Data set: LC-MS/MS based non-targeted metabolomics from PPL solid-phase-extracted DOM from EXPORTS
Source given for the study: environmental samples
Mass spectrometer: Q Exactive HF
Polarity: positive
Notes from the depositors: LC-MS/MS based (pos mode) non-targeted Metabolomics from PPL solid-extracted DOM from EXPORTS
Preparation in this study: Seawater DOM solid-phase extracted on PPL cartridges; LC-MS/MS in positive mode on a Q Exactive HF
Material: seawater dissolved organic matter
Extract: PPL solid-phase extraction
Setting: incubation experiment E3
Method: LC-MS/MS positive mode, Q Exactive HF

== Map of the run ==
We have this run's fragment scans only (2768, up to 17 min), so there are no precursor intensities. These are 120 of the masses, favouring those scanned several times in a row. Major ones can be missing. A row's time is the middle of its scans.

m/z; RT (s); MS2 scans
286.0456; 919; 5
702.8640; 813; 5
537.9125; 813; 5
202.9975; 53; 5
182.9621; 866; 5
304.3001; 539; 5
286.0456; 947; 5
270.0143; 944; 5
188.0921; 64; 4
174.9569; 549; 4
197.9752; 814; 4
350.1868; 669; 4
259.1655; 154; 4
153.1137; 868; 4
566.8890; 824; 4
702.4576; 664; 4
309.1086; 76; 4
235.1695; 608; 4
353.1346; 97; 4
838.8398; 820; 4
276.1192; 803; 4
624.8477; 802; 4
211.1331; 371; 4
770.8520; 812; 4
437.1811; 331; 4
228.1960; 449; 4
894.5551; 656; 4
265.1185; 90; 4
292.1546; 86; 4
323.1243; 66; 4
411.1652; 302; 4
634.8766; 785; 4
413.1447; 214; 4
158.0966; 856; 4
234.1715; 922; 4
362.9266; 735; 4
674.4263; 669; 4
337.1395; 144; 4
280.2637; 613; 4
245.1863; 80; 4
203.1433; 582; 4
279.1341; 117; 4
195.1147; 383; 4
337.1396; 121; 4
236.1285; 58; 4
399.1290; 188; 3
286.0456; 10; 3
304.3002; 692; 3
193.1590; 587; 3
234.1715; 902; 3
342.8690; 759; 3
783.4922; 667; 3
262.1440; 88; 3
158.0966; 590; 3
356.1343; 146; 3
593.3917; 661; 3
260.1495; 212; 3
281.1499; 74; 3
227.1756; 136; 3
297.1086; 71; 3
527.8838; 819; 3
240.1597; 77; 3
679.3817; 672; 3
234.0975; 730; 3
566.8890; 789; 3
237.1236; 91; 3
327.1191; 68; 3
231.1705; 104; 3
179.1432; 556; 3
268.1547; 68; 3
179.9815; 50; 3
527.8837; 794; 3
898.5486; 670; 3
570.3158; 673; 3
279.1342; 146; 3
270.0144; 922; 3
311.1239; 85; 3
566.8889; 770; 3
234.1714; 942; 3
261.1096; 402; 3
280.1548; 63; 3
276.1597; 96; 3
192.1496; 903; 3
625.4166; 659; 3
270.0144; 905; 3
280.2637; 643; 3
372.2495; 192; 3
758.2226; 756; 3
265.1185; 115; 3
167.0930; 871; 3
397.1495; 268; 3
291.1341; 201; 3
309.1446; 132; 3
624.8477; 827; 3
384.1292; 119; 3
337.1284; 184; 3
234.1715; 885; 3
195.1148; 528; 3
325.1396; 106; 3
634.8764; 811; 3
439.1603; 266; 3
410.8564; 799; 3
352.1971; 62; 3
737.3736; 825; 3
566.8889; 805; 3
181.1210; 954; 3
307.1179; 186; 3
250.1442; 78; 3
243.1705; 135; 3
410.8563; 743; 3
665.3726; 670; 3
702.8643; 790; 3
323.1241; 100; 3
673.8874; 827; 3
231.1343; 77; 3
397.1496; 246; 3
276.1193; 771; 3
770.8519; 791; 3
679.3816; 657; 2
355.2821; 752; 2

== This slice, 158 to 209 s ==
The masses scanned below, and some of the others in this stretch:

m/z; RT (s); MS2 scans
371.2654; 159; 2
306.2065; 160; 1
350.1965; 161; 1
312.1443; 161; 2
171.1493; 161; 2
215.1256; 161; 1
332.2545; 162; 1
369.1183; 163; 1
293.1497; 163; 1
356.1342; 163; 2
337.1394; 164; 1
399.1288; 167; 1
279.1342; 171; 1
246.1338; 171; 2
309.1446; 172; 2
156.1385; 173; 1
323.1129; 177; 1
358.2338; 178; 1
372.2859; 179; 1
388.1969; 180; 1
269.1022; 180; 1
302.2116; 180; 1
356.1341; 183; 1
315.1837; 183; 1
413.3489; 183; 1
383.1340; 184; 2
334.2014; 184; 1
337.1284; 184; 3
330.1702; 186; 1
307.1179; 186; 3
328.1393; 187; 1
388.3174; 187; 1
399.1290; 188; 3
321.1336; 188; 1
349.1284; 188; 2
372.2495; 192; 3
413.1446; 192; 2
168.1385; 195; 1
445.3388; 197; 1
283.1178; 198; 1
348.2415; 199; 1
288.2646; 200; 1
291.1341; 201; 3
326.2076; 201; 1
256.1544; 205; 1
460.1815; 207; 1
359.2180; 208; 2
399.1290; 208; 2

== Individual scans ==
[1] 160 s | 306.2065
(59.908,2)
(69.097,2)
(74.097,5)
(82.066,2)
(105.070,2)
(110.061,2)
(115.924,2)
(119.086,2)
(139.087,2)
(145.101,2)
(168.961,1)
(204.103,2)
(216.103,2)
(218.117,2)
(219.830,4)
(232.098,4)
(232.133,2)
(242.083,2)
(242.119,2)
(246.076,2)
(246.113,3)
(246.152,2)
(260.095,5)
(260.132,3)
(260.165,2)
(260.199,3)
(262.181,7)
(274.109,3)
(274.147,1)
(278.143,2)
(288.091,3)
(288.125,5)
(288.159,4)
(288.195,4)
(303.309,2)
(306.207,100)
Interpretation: Ion C18H28NO3+, likely [M+H]+ of C18H27NO3; structure open.

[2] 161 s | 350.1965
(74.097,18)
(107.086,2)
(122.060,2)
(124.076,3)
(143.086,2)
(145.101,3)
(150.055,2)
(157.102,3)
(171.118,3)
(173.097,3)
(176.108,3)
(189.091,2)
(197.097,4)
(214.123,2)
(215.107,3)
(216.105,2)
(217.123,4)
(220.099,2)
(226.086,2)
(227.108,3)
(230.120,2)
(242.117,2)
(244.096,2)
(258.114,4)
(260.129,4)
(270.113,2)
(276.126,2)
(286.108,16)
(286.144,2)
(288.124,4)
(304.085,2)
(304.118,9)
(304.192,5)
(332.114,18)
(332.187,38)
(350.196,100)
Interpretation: Best ion formula, uncertain: C19H28NO5+. Confidence 0.60.
Peak formulas, by exact mass: m/z 350.196 C19H28NO5+ (precursor) | m/z 332.187 C19H26NO4+ loss of H2O | m/z 304.192 C18H26NO3+ loss of CH2O2 | m/z 288.124 C16H18NO4+ | m/z 286.144 C17H20NO3+ | m/z 270.113 C16H16NO3+ | m/z 260.129 C15H18NO3+ loss of C4H10O2 | m/z 217.123 C14H17O2+ | m/z 215.107 C14H15O2+ | m/z 214.123 C14H16NO+ | m/z 189.091 C12H13O2+ | m/z 176.108 C11H14NO+ | m/z 173.097 C12H13O+ | m/z 171.118 C13H15+ | m/z 157.102 C12H13+ | m/z 150.055 C8H8NO2+ | m/z 145.101 C11H13+ | m/z 143.086 C11H11+ | m/z 124.076 C7H10NO+ | m/z 122.060 C7H8NO+ | m/z 107.086 C8H11+ | m/z 74.097 C4H12N+

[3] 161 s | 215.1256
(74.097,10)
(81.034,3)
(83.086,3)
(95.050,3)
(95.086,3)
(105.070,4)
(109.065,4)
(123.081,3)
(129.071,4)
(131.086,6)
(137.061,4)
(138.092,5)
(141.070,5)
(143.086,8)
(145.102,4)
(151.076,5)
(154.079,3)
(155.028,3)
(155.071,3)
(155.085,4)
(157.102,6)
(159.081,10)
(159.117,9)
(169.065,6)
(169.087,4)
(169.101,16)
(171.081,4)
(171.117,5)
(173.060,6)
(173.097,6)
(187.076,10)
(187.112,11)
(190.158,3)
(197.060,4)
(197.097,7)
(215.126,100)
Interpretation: The ion is C9H20NaO4+. Another ion of the same compound would help confirm this.

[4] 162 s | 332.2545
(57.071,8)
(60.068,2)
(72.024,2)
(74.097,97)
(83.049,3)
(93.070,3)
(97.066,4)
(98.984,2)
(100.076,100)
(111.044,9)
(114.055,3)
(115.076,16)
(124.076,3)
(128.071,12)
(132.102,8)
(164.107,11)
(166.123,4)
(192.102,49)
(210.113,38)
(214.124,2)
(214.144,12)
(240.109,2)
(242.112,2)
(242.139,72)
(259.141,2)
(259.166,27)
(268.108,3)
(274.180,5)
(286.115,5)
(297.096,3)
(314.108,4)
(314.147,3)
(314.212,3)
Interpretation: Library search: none. Formula candidates: C16H34N3O4+ 0.18. Fragments with one fitting formula: 132.102 C6H14NO2+, 128.071 C6H10NO2+, 115.076 C6H11O2+, 111.044 C6H7O2+, 100.076 C5H10NO+, 74.097 C4H12N+.

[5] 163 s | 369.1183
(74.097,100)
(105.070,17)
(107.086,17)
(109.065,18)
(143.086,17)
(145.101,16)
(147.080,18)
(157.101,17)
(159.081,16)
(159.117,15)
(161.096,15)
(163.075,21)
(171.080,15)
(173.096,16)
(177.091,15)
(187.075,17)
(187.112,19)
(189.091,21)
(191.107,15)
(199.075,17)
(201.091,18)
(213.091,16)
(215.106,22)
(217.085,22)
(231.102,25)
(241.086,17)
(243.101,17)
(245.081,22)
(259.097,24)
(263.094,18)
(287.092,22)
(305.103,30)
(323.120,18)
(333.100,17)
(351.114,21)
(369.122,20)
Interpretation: Ion C17H21O9+, likely [M+H]+ of C17H20O9; structure open. Confidence 0.85.
Peak formulas, by exact mass: m/z 369.122 C17H21O9+ (precursor) | m/z 305.103 C16H17O6+ loss of CH2O2 + H2O | m/z 287.092 C16H15O5+ | m/z 259.097 C15H15O4+ | m/z 245.081 C14H13O4+ | m/z 231.102 C14H15O3+ | m/z 215.106 C14H15O2+ | m/z 201.091 C13H13O2+ | m/z 191.107 C12H15O2+ | m/z 187.112 C13H15O+ | m/z 187.075 C12H11O2+ | m/z 177.091 C11H13O2+ | m/z 173.096 C12H13O+ | m/z 171.080 C12H11O+ | m/z 161.096 C11H13O+ | m/z 159.117 C12H15+ | m/z 159.081 C11H11O+ | m/z 157.101 C12H13+ | m/z 147.080 C10H11O+ | m/z 145.101 C11H13+ | m/z 143.086 C11H11+ | m/z 109.065 C7H9O+ | m/z 107.086 C8H11+ | m/z 105.070 C8H9+

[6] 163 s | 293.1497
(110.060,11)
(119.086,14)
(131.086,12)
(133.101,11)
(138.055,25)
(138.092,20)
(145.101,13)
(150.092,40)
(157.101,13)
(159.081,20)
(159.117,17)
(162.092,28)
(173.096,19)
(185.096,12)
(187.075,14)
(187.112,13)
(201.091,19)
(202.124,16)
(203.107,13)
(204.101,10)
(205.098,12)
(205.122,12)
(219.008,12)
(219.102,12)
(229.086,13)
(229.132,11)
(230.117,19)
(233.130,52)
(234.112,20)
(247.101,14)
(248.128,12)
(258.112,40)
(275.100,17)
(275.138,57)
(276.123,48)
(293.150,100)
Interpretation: The ion is C15H21N2O4+. Confidence 0.98.
Peak formulas, by exact mass: m/z 293.150 C15H21N2O4+ (precursor) | m/z 258.112 C15H16NO3+ loss of H2O + NH3 | m/z 248.128 C14H18NO3+ loss of CH3NO | m/z 233.130 C13H17N2O2+ loss of C2H4O2 | m/z 230.117 C14H16NO2+ loss of CH5NO2 | m/z 229.086 C14H13O3+ | m/z 219.102 C13H15O3+ loss of C2H6N2O | m/z 205.122 C13H17O2+ loss of C2H4N2O2 | m/z 205.098 C11H13N2O2+ loss of C4H8O2 | m/z 203.107 C13H15O2+ loss of C2H6N2O2 | m/z 202.124 C13H16NO+ loss of C2H5NO3 | m/z 201.091 C13H13O2+ loss of C2H8N2O2 | m/z 187.112 C13H15O+ | m/z 185.096 C13H13O+ | m/z 173.096 C12H13O+ | m/z 162.092 C10H12NO+ | m/z 159.117 C12H15+ | m/z 159.081 C11H11O+ | m/z 157.101 C12H13+ | m/z 150.092 C9H12NO+ | m/z 145.101 C11H13+ | m/z 138.092 C8H12NO+ | m/z 138.055 C7H8NO2+ | m/z 133.101 C10H13+ | m/z 131.086 C10H11+ | m/z 119.086 C9H11+ | m/z 110.060 C6H8NO+
Candidates for C15H20N2O4 [M+H]+, with the chance of each: 0.11 Bripiodionen, CC(C)C1OC(=C2C(=O)C(CC(N)=O)N=C2O)C=CC1C | 0.11 Epiderstatin, CC1CC(C)C(O)=NC1=CC(=O)CC1CC(=O)N=C(O)C1 | 0.78 other

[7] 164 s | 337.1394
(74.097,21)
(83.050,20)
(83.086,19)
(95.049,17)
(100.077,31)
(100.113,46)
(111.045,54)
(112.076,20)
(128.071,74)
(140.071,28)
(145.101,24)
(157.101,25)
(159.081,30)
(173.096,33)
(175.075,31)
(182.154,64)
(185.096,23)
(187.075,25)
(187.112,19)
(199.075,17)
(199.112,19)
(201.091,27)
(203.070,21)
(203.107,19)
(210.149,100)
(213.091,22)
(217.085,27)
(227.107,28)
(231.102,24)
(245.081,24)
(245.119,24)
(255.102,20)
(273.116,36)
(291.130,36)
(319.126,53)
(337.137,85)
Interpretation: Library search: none. No confident formula. Fragments with one fitting formula: 173.096 C12H13O+, 140.071 C7H10NO2+, 128.071 C6H10NO2+, 112.076 C6H10NO+, 111.045 C6H7O2+, 100.113 C6H14N+, 95.049 C6H7O+, 83.086 C6H11+, 83.050 C5H7O+, 74.097 C4H12N+.

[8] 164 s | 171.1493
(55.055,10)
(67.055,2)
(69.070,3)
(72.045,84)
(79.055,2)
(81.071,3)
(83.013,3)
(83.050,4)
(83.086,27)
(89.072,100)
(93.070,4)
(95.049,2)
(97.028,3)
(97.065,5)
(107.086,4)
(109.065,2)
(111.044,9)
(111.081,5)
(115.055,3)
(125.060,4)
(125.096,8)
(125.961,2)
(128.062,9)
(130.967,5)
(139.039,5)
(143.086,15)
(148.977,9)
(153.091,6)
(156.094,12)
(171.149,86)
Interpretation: [M+H]+ of C9H18N2O; best candidate, uncertain: 3-Cyclohexyl-1,1-dimethylurea, CN(C)C(=O)NC1CCCCC1. Confidence 0.63.
Peak formulas, by exact mass: m/z 171.149 C9H19N2O+ (precursor) | m/z 125.096 C8H13O+ loss of CH6N2 | m/z 111.081 C7H11O+ loss of C2H8N2 | m/z 107.086 C8H11+ | m/z 97.065 C6H9O+ loss of C3H10N2 | m/z 89.072 C3H9N2O+ loss of C6H10 | m/z 83.086 C6H11+ loss of C3H8N2O | m/z 72.045 C3H6NO+ loss of C6H13N | m/z 55.055 C4H7+
Candidates for C9H18N2O [M+H]+, with the chance of each: 0.63 3-Cyclohexyl-1,1-dimethylurea, CN(C)C(=O)NC1CCCCC1 | 0.37 other

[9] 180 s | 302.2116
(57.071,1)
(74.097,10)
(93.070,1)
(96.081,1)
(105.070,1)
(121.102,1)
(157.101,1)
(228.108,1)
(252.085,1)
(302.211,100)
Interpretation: The ion is C19H28NO2+. Confidence 0.97.
Peak formulas, by exact mass: m/z 302.211 C19H28NO2+ (precursor) | m/z 157.101 C12H13+ | m/z 121.102 C9H13+ | m/z 105.070 C8H9+ | m/z 96.081 C6H10N+ | m/z 93.070 C7H9+ | m/z 74.097 C4H12N+ | m/z 57.071 C4H9+

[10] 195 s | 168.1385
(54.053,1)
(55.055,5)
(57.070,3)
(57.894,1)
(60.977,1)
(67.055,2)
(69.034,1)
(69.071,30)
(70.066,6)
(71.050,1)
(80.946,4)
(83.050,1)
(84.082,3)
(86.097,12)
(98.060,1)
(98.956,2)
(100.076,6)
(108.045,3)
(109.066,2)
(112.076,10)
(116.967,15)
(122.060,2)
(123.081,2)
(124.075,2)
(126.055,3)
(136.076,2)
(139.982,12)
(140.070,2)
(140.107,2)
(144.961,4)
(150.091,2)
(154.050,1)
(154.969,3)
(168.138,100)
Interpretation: The ion is C10H18NO+. Confidence 1.00.
Peak formulas, by exact mass: m/z 168.138 C10H18NO+ (precursor) | m/z 140.107 C8H14NO+ loss of C2H4 | m/z 124.075 C7H10NO+ loss of C3H8 | m/z 123.081 C8H11O+ loss of C2H7N | m/z 112.076 C6H10NO+ loss of C4H8 | m/z 109.066 C7H9O+ loss of C3H9N | m/z 100.076 C5H10NO+ loss of C5H8 | m/z 98.060 C5H8NO+ loss of C5H10 | m/z 86.097 C5H12N+ loss of C5H6O | m/z 84.082 C5H10N+ loss of C5H8O | m/z 83.050 C5H7O+ loss of C5H11N | m/z 71.050 C4H7O+ loss of C6H11N | m/z 70.066 C4H8N+ loss of C6H10O | m/z 69.071 C5H9+ loss of C5H9NO | m/z 67.055 C5H7+ | m/z 57.070 C4H9+ | m/z 55.055 C4H7+

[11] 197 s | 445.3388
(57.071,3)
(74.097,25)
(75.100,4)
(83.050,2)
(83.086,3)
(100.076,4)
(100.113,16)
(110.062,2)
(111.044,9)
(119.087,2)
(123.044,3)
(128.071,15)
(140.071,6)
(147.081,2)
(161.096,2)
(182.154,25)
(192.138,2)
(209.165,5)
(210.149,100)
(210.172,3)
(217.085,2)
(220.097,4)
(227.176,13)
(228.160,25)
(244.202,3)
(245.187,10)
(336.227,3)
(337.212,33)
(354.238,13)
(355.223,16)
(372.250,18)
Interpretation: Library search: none. Formula candidates: C22H45N4O5+ 0.19. Fragments with one fitting formula: 140.071 C7H10NO2+, 128.071 C6H10NO2+, 111.044 C6H7O2+, 100.113 C6H14N+, 74.097 C4H12N+.

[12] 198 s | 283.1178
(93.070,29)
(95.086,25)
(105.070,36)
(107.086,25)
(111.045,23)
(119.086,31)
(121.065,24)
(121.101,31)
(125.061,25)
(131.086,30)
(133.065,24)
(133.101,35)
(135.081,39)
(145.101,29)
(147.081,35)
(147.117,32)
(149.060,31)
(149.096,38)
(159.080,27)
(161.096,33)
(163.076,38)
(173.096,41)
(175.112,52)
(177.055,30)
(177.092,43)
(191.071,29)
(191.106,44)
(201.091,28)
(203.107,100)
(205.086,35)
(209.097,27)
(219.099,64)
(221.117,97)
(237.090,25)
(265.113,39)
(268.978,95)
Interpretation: Ion C14H19O6+, likely [M+H]+ of C14H18O6; structure open. Confidence 0.96.
Peak formulas, by exact mass: m/z 221.117 C13H17O3+ loss of CH2O3 | m/z 205.086 C12H13O3+ loss of C2H6O3 | m/z 203.107 C13H15O2+ loss of CH4O4 | m/z 191.071 C11H11O3+ loss of C3H8O3 | m/z 177.092 C11H13O2+ | m/z 177.055 C10H9O3+ | m/z 175.112 C12H15O+ | m/z 173.096 C12H13O+ | m/z 163.076 C10H11O2+ | m/z 161.096 C11H13O+ | m/z 159.080 C11H11O+ | m/z 149.096 C10H13O+ | m/z 149.060 C9H9O2+ | m/z 147.117 C11H15+ | m/z 147.081 C10H11O+ | m/z 145.101 C11H13+ | m/z 135.081 C9H11O+ | m/z 133.101 C10H13+ | m/z 133.065 C9H9O+ | m/z 131.086 C10H11+ | m/z 125.061 C7H9O2+ | m/z 121.101 C9H13+ | m/z 121.065 C8H9O+ | m/z 119.086 C9H11+ | m/z 111.045 C6H7O2+ | m/z 107.086 C8H11+ | m/z 105.070 C8H9+ | m/z 95.086 C7H11+ | m/z 93.070 C7H9+

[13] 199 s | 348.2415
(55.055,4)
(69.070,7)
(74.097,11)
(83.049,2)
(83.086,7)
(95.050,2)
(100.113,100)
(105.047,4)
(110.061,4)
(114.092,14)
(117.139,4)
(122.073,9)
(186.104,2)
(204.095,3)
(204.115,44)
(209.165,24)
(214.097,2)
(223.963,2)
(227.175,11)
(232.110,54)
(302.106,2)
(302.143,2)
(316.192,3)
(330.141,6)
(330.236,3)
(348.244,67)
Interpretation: Best ion formula, uncertain: C17H35ClN3O2+. Confidence 0.60.
Peak formulas, by exact mass: m/z 348.244 C17H35ClN3O2+ (precursor) | m/z 232.110 C11H19ClNO2+ | m/z 204.115 C10H19ClNO+ | m/z 122.073 C5H13ClN+ | m/z 117.139 C6H17N2+ | m/z 114.092 C6H12NO+ | m/z 110.061 C6H8NO+ | m/z 100.113 C6H14N+ | m/z 83.086 C6H11+ | m/z 74.097 C4H12N+ | m/z 69.070 C5H9+ | m/z 55.055 C4H7+
Candidates for C17H34ClN3O2 [M+H]+, with the chance of each: 0.18 NCCCCCCNC(=O)CCCCC(=O)NCCCCCCl (in silico) | 0.82 other

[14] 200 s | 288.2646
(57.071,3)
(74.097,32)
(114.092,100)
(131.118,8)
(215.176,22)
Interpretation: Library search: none. Formula candidates: C15H34N3O2+ 0.77. Top candidate: [M+H]+ of C15H33N3O2. If C15H34N3O2+: peaks explained: 215.176 C11H23N2O2+, 131.118 C6H15N2O+, 114.092 C6H12NO+, 74.097 C4H12N+.

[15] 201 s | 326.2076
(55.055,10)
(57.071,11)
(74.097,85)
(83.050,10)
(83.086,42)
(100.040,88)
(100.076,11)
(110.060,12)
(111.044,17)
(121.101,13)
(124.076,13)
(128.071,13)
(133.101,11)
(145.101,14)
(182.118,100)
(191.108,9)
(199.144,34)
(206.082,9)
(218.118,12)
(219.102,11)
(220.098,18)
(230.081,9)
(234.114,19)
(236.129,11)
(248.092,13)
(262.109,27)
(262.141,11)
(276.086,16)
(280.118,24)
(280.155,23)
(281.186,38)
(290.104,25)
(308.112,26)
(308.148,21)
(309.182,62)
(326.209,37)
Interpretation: The ion is C16H28N3O4+. Confidence 0.92.
Peak formulas, by exact mass: m/z 326.209 C16H28N3O4+ (precursor) | m/z 309.182 C16H25N2O4+ loss of NH3 | m/z 281.186 C15H25N2O3+ loss of CH3NO | m/z 280.155 C15H22NO4+ loss of CH6N2 | m/z 236.129 C13H18NO3+ loss of C3H10N2O | m/z 234.114 C13H16NO3+ | m/z 219.102 C13H15O3+ | m/z 218.118 C13H16NO2+ | m/z 191.108 C12H15O2+ | m/z 182.118 C10H16NO2+ | m/z 145.101 C11H13+ | m/z 133.101 C10H13+ | m/z 128.071 C6H10NO2+ | m/z 124.076 C7H10NO+ | m/z 121.101 C9H13+ | m/z 111.044 C6H7O2+ | m/z 110.060 C6H8NO+ | m/z 100.076 C5H10NO+ | m/z 100.040 C4H6NO2+ | m/z 83.086 C6H11+ | m/z 83.050 C5H7O+ | m/z 74.097 C4H12N+ | m/z 57.071 C4H9+ | m/z 55.055 C4H7+

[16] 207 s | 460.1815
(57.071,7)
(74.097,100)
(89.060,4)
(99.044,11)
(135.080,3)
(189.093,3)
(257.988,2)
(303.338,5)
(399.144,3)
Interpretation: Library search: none. No confident formula. Fragments with one fitting formula: 99.044 C5H7O2+, 74.097 C4H12N+.

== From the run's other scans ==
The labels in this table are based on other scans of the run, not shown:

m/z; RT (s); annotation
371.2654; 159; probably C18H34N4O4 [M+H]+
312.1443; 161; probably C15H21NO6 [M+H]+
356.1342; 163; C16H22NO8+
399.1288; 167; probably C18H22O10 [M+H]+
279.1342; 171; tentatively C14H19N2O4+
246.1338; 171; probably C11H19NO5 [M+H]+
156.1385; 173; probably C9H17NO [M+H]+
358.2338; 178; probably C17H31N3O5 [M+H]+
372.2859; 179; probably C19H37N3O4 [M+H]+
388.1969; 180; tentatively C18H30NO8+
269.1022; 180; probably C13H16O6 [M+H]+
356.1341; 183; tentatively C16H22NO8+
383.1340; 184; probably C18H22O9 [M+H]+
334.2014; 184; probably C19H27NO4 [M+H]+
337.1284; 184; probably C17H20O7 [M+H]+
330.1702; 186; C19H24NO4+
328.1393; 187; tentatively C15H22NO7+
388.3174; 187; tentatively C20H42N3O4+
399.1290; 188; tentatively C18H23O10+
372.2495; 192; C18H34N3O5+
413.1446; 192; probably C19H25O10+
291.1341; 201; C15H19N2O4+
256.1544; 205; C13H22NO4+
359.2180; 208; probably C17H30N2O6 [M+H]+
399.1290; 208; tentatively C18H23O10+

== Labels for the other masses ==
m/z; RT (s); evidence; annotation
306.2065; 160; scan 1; probably C18H27NO3 [M+H]+
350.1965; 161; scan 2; tentatively C19H28NO5+
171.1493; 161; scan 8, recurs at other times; tentatively 3-Cyclohexyl-1,1-dimethylurea, C9H18N2O [M+H]+ (perhaps background, or a peak's tail)
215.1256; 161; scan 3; probably C9H20NaO4+
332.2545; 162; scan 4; no label
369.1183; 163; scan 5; probably C17H20O9 [M+H]+
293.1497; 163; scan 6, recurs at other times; C15H21N2O4+ (perhaps background, or a peak's tail)
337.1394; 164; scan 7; no label
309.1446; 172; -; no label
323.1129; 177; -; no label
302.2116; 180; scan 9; C19H28NO2+
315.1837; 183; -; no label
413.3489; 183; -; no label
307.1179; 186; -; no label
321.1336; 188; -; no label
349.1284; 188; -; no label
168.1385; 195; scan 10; C10H18NO+
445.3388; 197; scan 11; no label
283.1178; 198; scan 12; probably C14H18O6 [M+H]+
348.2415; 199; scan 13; tentatively C17H35ClN3O2+
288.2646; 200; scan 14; no label
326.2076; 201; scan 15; C16H28N3O4+
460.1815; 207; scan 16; no label